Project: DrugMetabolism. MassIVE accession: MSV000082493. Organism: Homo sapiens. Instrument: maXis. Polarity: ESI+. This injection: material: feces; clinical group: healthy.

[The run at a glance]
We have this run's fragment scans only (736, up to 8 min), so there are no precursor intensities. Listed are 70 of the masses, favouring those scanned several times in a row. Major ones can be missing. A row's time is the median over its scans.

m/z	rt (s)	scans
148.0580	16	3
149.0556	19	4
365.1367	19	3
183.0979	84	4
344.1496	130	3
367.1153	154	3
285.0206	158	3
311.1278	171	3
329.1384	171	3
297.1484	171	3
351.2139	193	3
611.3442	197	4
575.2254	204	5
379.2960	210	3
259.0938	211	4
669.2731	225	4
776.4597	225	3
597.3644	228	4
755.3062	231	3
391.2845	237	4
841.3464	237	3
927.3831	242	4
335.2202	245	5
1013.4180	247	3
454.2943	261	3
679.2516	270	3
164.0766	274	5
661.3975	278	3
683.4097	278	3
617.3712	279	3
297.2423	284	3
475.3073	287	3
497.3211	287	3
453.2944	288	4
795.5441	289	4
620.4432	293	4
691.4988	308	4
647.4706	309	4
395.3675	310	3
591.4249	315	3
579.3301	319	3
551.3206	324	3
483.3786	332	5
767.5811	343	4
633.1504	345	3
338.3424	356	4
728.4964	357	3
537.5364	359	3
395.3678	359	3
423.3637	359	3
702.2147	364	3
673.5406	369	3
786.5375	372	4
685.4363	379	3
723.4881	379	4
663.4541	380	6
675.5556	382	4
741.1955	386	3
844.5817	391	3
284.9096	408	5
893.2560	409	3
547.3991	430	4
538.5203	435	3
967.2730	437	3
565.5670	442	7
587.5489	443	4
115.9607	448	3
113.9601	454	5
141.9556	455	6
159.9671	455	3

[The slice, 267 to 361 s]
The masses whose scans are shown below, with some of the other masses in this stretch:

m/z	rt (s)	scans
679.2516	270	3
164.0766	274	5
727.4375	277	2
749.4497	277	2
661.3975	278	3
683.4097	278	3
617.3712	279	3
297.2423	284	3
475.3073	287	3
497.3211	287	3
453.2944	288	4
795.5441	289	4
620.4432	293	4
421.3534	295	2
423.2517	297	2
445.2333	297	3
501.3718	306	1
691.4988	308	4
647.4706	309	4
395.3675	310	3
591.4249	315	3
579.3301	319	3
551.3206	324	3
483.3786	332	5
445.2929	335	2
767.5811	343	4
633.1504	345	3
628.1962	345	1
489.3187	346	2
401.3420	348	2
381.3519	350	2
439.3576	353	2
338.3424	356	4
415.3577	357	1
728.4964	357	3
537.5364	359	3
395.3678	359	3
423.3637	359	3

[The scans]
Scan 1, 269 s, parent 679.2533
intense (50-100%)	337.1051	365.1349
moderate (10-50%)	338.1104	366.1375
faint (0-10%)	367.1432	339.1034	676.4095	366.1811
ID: Tentative formulas, best first: C40H39O10+ 0.39.

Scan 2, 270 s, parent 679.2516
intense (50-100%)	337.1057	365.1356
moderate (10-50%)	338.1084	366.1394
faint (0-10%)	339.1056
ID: Ion formula probably C38H40NaO10+. Another ion of the same compound would help confirm this. Estimated probability 0.59.

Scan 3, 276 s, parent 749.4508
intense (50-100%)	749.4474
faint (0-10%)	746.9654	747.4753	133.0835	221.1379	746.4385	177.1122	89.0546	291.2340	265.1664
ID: Ion formula probably C34H69O17+.

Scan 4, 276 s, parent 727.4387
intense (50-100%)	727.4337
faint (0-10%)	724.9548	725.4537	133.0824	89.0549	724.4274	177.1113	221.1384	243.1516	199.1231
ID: No confident match or formula.

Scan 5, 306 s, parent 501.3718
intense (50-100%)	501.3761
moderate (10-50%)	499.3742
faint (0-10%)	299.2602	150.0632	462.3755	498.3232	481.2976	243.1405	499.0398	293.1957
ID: Ion formula probably C26H54NaO7+. Another ion of the same compound would help confirm this.

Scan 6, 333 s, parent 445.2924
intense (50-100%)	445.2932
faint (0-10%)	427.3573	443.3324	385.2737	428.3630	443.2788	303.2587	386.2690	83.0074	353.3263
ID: Ion formula probably C27H41O5+. This spectrum alone may not be enough to confirm it.

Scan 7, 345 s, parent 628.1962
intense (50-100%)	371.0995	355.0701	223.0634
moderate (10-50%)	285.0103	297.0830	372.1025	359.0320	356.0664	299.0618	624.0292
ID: Likely siloxane background ion. Estimated probability 0.95.

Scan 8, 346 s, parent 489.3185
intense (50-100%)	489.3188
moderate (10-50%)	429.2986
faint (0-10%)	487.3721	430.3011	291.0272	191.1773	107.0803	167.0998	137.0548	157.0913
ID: Ion formula probably C27H46NaO6+.

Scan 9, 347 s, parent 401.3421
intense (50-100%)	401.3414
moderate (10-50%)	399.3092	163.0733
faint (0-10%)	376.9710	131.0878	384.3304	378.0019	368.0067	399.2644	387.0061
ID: Ion formula probably C27H45O2+.

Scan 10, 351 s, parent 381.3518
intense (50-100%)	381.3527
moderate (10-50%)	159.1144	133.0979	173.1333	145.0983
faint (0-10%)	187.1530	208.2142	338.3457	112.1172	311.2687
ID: Ion formula probably C28H45+. A better scan would help confirm this.

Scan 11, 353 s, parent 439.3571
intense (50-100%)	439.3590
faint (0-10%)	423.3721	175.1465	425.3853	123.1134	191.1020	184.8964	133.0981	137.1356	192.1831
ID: Ion formula probably C30H47O2+.

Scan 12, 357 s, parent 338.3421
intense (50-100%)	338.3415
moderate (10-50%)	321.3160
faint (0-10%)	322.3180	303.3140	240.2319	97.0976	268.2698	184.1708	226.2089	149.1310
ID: Probably FA 22:1 amide, C22H43NO, as [M+H]+.

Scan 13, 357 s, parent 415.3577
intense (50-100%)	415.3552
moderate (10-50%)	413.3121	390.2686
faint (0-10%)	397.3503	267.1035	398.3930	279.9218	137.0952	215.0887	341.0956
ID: Ion formula probably C28H47O2+. A better scan would help confirm this.

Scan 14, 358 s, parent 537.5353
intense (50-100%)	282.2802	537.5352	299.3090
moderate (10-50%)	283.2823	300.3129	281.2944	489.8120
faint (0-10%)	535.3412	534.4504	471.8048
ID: Ion formula probably C34H69N2O2+.

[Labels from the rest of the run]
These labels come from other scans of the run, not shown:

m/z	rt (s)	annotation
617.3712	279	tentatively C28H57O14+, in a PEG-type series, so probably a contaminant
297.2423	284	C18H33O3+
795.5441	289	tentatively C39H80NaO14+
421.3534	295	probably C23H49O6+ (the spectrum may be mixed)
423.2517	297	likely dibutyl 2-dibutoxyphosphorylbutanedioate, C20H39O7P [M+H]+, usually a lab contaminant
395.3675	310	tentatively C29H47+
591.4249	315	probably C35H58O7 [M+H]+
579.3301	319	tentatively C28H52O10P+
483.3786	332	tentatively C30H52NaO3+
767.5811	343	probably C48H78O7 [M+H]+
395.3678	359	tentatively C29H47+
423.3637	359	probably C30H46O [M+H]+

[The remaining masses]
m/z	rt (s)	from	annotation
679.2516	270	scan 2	tentatively C38H40NaO10+
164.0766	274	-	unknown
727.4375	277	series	likely a PEG-type polymer or detergent, one of a series with steps of C2H4O
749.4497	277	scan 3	tentatively C34H69O17+, in a PEG-type series, so probably a contaminant
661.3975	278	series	likely a PEG-type polymer or detergent, one of a series with steps of C2H4O
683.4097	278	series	likely a PEG-type polymer or detergent, one of a series with steps of C2H4O
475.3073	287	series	likely a PEG-type polymer or detergent, one of a series with steps of C2H4O
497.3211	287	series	likely a PEG-type polymer or detergent, one of a series with steps of C2H4O
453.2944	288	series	likely a PEG-type polymer or detergent, one of a series with steps of C2H4O
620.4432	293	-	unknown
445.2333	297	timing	probably [M+Na]+ of the molecule that gives 423.2517 (likely dibutyl 2-dibutoxyphosphorylbutanedioate), usually a lab contaminant
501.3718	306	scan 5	tentatively C26H54NaO7+
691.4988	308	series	likely a PEG-type polymer or detergent, one of a series with steps of C2H4O
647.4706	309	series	likely a PEG-type polymer or detergent, one of a series with steps of C2H4O
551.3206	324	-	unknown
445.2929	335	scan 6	tentatively C27H41O5+
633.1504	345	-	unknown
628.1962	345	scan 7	probably a siloxane background ion
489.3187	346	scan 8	tentatively C27H46NaO6+
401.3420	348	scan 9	tentatively C27H45O2+
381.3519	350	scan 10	tentatively C28H45+
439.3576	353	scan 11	tentatively C30H47O2+
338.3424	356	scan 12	likely FA 22:1 amide, C22H43NO [M+H]+, usually a lab contaminant
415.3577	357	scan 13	tentatively C28H47O2+
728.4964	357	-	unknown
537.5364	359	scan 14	tentatively C34H69N2O2+

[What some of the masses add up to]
- At 297 s, 2 masses probably come from one molecule, likely dibutyl 2-dibutoxyphosphorylbutanedioate (C20H39O7P), usually a lab contaminant: 423.2517 [M+H]+ and 445.2333 [M+Na]+.